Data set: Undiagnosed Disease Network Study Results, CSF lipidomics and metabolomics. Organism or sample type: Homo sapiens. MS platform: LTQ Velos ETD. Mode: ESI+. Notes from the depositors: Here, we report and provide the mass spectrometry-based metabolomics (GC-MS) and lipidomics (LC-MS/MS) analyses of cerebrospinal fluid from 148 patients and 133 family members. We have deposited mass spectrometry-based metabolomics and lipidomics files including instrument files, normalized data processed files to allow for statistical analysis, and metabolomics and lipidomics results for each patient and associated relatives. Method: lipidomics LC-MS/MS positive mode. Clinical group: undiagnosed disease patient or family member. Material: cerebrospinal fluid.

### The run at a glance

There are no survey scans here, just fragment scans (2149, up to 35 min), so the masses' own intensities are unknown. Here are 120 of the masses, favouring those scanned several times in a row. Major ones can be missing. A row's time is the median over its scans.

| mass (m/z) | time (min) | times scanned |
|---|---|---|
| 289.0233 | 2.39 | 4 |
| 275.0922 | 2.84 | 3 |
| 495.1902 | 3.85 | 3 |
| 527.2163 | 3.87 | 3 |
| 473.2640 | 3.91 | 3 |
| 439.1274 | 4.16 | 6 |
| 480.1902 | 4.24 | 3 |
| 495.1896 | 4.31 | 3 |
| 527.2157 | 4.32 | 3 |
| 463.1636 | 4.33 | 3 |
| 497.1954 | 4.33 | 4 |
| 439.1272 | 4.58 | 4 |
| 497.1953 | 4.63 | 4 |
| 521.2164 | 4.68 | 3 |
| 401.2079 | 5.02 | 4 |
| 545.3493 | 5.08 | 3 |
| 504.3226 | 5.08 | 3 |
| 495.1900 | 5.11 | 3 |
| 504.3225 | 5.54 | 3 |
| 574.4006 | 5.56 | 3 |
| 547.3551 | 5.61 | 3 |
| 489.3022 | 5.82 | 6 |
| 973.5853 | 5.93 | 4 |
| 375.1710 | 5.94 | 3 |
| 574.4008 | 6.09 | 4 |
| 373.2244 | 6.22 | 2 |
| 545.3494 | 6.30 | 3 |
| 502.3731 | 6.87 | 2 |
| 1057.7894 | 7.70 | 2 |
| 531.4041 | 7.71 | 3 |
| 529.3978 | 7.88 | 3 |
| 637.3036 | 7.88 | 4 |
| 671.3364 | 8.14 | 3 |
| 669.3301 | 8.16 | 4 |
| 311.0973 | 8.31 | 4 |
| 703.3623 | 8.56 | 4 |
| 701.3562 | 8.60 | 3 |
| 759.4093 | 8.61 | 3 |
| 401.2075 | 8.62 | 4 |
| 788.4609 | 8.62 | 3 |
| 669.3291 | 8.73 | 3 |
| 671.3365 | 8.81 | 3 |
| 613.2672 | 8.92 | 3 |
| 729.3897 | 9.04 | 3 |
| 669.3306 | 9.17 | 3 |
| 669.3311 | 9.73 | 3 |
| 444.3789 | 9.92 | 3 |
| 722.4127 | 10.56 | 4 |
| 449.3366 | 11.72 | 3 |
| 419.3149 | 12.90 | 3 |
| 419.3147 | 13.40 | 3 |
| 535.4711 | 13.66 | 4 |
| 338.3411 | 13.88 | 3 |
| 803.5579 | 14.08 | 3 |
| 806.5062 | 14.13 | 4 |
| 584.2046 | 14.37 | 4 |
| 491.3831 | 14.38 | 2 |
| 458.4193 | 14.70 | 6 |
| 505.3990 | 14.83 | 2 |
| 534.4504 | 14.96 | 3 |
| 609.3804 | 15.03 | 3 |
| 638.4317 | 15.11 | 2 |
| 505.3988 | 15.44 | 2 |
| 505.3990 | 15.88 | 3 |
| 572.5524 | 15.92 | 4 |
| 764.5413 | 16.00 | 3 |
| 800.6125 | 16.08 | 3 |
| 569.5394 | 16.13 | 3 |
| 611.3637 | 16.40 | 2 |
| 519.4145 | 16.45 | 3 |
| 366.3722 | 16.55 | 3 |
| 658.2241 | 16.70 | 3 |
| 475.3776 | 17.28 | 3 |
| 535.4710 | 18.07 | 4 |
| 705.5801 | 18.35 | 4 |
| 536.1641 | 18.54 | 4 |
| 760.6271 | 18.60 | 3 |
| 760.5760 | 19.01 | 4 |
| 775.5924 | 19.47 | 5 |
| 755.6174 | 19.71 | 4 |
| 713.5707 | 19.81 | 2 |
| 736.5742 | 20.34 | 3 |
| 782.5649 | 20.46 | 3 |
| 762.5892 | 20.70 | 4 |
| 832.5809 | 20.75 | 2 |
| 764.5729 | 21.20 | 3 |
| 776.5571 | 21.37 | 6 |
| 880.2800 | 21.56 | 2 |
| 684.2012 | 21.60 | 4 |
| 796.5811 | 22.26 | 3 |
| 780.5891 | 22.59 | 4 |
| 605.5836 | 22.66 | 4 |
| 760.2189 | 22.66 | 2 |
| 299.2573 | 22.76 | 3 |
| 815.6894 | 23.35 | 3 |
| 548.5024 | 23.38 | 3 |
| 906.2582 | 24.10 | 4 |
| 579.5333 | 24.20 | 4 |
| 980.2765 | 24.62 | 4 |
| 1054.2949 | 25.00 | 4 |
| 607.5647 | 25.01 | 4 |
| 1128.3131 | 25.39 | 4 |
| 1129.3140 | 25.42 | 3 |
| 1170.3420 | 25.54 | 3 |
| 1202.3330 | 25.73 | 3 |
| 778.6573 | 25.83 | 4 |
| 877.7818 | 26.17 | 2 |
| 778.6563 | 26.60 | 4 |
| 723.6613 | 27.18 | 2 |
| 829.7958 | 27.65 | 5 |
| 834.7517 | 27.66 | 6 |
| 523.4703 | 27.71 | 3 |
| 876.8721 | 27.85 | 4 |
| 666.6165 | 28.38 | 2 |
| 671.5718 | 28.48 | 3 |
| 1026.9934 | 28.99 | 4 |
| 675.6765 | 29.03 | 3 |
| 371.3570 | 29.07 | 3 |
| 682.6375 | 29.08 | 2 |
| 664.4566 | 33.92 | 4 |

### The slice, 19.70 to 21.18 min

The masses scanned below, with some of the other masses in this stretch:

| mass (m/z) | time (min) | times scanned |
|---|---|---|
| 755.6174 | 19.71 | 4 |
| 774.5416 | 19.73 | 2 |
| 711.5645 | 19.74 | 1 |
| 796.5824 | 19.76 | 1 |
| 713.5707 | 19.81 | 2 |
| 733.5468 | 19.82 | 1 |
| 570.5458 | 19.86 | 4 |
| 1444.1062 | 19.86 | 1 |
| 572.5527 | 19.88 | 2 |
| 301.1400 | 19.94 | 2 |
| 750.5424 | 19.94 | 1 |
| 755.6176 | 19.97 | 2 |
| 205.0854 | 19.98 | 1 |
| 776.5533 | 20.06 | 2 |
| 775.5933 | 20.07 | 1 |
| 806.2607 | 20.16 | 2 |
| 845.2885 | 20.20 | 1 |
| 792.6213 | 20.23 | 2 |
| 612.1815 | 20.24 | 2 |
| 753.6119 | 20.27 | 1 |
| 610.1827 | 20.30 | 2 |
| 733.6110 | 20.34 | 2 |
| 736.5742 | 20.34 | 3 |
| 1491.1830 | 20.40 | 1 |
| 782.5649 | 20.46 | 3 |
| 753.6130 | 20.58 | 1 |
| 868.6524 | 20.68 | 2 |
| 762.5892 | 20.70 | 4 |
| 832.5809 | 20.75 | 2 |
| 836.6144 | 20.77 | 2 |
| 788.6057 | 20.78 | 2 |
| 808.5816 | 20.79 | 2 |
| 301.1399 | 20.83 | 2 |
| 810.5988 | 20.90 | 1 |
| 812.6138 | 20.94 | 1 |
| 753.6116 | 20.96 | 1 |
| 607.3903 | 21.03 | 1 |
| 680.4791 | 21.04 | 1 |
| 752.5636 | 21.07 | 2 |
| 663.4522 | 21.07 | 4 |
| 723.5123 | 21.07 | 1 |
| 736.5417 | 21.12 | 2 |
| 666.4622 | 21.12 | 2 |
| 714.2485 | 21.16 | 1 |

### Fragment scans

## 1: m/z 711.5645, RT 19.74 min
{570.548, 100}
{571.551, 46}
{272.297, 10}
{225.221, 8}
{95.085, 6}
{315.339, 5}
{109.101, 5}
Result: Neutral losses: C2H8NO4P to 570.548. Low-mass fragments fit 95.085 C7H11+.

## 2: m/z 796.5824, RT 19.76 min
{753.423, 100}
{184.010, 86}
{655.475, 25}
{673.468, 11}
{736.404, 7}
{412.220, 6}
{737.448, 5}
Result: Tentative composition C45H83NO8P+. A better scan would help confirm this.

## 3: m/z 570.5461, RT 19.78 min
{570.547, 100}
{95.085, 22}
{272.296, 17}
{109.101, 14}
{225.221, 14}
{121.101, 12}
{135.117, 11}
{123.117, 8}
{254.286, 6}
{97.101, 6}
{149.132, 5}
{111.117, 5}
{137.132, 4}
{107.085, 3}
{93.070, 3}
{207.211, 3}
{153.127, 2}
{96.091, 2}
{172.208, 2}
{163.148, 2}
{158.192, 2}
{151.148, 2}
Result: Low-mass fragments fit 163.148 C12H19+, 153.127 C10H17O+, 151.148 C11H19+, 149.132 C11H17+, 137.132 C10H17+, 135.117 C10H15+, 123.117 C9H15+, 121.101 C9H13+, 111.117 C8H15+, 109.101 C8H13+, 107.085 C8H11+, 97.101 C7H13+, 95.085 C7H11+, 93.070 C7H9+.

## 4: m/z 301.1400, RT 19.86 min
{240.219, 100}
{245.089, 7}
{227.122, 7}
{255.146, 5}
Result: Composition C16H22NaO4+; not identified further. This ion alone may not settle the call.

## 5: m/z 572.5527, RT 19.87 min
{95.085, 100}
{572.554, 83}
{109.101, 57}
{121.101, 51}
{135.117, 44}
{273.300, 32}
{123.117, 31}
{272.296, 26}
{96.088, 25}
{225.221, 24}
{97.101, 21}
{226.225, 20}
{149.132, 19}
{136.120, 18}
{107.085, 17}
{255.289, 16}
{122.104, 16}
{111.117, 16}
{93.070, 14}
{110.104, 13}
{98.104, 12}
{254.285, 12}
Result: Low-mass fragments fit 149.132 C11H17+, 135.117 C10H15+, 123.117 C9H15+, 121.101 C9H13+, 111.117 C8H15+, 109.101 C8H13+, 107.085 C8H11+, 97.101 C7H13+, 95.085 C7H11+, 93.070 C7H9+.

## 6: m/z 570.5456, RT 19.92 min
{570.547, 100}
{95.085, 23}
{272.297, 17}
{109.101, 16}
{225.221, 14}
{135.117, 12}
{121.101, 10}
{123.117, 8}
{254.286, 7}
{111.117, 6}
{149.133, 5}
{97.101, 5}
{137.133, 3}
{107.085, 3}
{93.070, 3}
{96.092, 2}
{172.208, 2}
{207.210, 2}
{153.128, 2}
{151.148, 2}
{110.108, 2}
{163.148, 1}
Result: Low-mass fragments fit 163.148 C12H19+, 153.128 C10H17O+, 151.148 C11H19+, 149.133 C11H17+, 137.133 C10H17+, 135.117 C10H15+, 123.117 C9H15+, 121.101 C9H13+, 111.117 C8H15+, 109.101 C8H13+, 107.085 C8H11+, 97.101 C7H13+, 95.085 C7H11+, 93.070 C7H9+.

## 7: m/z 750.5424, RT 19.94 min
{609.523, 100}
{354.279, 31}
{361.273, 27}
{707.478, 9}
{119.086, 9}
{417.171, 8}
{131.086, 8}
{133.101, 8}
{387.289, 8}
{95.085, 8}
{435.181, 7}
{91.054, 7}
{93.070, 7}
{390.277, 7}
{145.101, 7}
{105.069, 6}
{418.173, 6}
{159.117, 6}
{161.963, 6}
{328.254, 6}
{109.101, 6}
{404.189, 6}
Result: Likely formula C43H76NO7P ([M+H]+, ion C43H77NO7P+). Likely class: Glycerophospholipids.
Peaks:
  91.054: C7H7+
  93.070: C7H9+
  95.085: C7H11+
  105.069: C8H9+
  109.101: C8H13+
  119.086: C9H11+
  131.086: C10H11+
  133.101: C10H13+
  145.101: C11H13+
  159.117: C12H15+
  354.279: C24H36NO+
  361.273: C23H37O3+
  387.289: C25H39O3+
  390.277: C20H41NO4P+
  609.523: C41H69O3+

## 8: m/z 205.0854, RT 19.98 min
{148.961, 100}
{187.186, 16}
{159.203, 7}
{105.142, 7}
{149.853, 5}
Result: Composition C12H13O3+; not identified further. A better scan would help confirm this. Much of the strong signal is not assigned to this ion.

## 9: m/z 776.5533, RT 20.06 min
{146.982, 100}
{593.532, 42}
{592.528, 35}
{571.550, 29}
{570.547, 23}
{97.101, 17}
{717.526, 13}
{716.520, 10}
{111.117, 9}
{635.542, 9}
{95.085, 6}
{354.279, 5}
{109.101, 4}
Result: Low-mass fragments fit 111.117 C8H15+, 97.101 C7H13+, 95.085 C7H11+.

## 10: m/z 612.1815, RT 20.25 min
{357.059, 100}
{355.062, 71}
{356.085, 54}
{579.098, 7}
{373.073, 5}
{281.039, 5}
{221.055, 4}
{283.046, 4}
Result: Candidate ion formulas, none certain: C29H30N3O12+, score 0.09.

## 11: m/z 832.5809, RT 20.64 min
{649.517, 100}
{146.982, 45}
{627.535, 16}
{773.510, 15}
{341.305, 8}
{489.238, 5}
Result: A weak lead: PC 38:4, C46H84NO8P, [M+Na]+.
Peaks:
  146.982: C2H5NaO4P+
  341.305: C21H41O3+
  489.238: C25H39NaO6P+
  773.510: C43H75NaO8P+ loss of C3H9N

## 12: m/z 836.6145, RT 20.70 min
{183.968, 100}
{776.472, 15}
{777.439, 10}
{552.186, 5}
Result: Tentative composition C48H87NO8P+. A better scan would help confirm this. Much of the strong signal is not assigned to this ion.

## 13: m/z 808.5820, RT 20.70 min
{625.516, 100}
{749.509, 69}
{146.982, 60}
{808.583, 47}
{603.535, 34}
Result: Tentative composition C44H84NNaO8P+. Likely class: Glycerophospholipids.
Peaks:
  146.982: C2H5NaO4P+
  749.509: C41H75NaO8P+ loss of C3H9N
  808.583: precursor

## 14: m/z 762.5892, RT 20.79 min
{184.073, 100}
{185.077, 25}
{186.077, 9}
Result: Tentative composition C42H83NO8P+. The selected precursor is its M+2 isotope peak.

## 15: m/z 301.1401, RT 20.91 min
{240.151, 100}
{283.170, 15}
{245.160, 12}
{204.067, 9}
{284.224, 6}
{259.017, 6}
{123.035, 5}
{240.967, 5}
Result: Tentative composition C16H22NaO4+. A better scan would help confirm this.

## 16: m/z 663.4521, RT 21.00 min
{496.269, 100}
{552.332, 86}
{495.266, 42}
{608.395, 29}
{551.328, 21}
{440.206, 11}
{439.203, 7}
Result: [M+H]+ of C42H63O4P; best candidate, uncertain: Tris(2,4-di-tert-butylphenyl)phosphate, CC(C)(C)c1ccc(OP(=O)(Oc2ccc(C(C)(C)C)cc2C(C)(C)C)Oc2ccc(C(C)(C)C)cc2C(C)(C)C)c(C(C)(C)C)c1.

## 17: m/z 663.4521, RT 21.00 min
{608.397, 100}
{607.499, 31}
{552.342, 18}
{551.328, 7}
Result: Likely formula C42H63O4P ([M+H]+, ion C42H64O4P+).
Peaks:
  551.328: C34H48O4P+
  608.397: C38H57O4P+•
Candidates for C42H63O4P [M+H]+, with the chance of each:
  Tris(2,4-di-tert-butylphenyl)phosphate, CC(C)(C)c1ccc(OP(=O)(Oc2ccc(C(C)(C)C)cc2C(C)(C)C)Oc2ccc(C(C)(C)C)cc2C(C)(C)C)c(C(C)(C)C)c1 0.40
  not listed 0.60

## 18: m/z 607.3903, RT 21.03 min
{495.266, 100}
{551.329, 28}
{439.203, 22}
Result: Likely formula C38H55O4P ([M+H]+, ion C38H56O4P+). Likely class: Organic phosphoric acids and derivatives.
Peaks:
  439.203: C26H32O4P+
  495.266: C30H40O4P+
  551.329: C34H48O4P+ loss of C4H8
Candidates for C38H55O4P [M+H]+, with the chance of each:
  CC(C)(C)c1ccc(OP(=O)(Oc2ccc(C(C)(C)C)cc2C(C)(C)C)Oc2ccc(C(C)(C)C)cc2C(C)(C)C)cc1 (in silico) 0.16
  (2-tert-butylphenyl) bis(2,4-ditert-butylphenyl) phosphate, CC(C)(C)c1ccc(OP(=O)(Oc2ccccc2C(C)(C)C)Oc2ccc(C(C)(C)C)cc2C(C)(C)C)c(C(C)(C)C)c1 0.04
  not listed 0.80

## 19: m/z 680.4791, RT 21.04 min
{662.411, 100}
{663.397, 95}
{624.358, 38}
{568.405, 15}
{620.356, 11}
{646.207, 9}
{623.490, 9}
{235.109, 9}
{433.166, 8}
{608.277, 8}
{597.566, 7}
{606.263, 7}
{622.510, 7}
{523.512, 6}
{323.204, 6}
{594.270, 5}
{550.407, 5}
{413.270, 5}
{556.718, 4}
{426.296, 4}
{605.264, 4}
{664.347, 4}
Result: Tentative composition C42H67NO4P+. This ion alone may not settle the call. Much of the strong signal is not assigned to this ion.

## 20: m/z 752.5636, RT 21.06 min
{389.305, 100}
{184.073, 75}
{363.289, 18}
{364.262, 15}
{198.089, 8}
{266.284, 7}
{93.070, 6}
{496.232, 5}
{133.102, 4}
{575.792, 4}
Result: Low-mass fragments fit 93.070 C7H9+. Candidate ion formulas, none certain: C41H79NNaO9+, score 0.41.

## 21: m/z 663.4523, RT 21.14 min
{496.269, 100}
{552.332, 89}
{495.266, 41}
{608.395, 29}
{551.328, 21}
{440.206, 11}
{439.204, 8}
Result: [M+H]+ of C42H63O4P; best candidate, uncertain: Tris(2,4-di-tert-butylphenyl)phosphate, CC(C)(C)c1ccc(OP(=O)(Oc2ccc(C(C)(C)C)cc2C(C)(C)C)Oc2ccc(C(C)(C)C)cc2C(C)(C)C)c(C(C)(C)C)c1.

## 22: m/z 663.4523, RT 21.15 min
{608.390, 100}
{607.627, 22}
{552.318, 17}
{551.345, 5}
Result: Tentative composition C42H64O4P+. A better scan would help confirm this. Much of the strong signal is not assigned to this ion.

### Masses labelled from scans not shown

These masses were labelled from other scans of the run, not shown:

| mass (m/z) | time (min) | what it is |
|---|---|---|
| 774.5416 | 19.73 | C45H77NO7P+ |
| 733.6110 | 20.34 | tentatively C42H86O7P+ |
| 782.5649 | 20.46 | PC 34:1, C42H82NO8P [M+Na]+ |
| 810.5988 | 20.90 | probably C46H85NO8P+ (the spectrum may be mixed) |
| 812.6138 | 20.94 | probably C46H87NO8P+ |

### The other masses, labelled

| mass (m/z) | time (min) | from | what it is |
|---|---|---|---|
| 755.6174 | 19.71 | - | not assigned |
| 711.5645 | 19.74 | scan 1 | not assigned |
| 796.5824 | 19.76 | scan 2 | tentatively C45H83NO8P+ |
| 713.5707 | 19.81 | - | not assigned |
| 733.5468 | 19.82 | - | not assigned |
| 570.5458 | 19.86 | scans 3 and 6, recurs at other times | not assigned (perhaps background, or a peak's tail) |
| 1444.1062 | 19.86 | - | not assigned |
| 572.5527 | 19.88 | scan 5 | not assigned |
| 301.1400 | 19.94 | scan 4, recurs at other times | probably C16H22NaO4+ (perhaps background, or a peak's tail) |
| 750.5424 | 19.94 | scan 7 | probably C43H76NO7P [M+H]+ |
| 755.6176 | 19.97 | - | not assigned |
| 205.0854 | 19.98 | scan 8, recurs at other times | probably C12H13O3+ (the spectrum may be mixed) (perhaps background, or a peak's tail) |
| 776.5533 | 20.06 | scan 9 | not assigned |
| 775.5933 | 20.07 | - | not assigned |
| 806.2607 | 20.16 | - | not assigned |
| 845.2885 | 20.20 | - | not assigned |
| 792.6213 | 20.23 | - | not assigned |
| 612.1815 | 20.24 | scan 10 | not assigned |
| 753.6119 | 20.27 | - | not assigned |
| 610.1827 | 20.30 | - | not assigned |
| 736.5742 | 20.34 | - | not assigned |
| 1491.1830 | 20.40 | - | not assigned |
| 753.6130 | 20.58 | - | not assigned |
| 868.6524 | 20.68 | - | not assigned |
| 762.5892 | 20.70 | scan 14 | perhaps an isotope peak of C42H83NO8P+ |
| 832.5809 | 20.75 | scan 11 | tentatively PC 38:4, C46H84NO8P [M+Na]+ |
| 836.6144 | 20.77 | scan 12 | tentatively C48H87NO8P+ (the spectrum may be mixed) |
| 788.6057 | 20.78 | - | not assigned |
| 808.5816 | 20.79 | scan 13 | tentatively C44H84NNaO8P+ |
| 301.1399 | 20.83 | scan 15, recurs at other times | tentatively C16H22NaO4+ (perhaps background, or a peak's tail) |
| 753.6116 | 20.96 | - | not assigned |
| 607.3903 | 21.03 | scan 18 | probably C38H55O4P [M+H]+ |
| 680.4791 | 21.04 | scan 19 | tentatively C42H67NO4P+ (the spectrum may be mixed) |
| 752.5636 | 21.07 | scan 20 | not assigned |
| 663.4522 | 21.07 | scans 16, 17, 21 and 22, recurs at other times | tentatively Tris(2,4-di-tert-butylphenyl)phosphate, C42H63O4P [M+H]+, usually a lab contaminant (perhaps background, or a peak's tail) |
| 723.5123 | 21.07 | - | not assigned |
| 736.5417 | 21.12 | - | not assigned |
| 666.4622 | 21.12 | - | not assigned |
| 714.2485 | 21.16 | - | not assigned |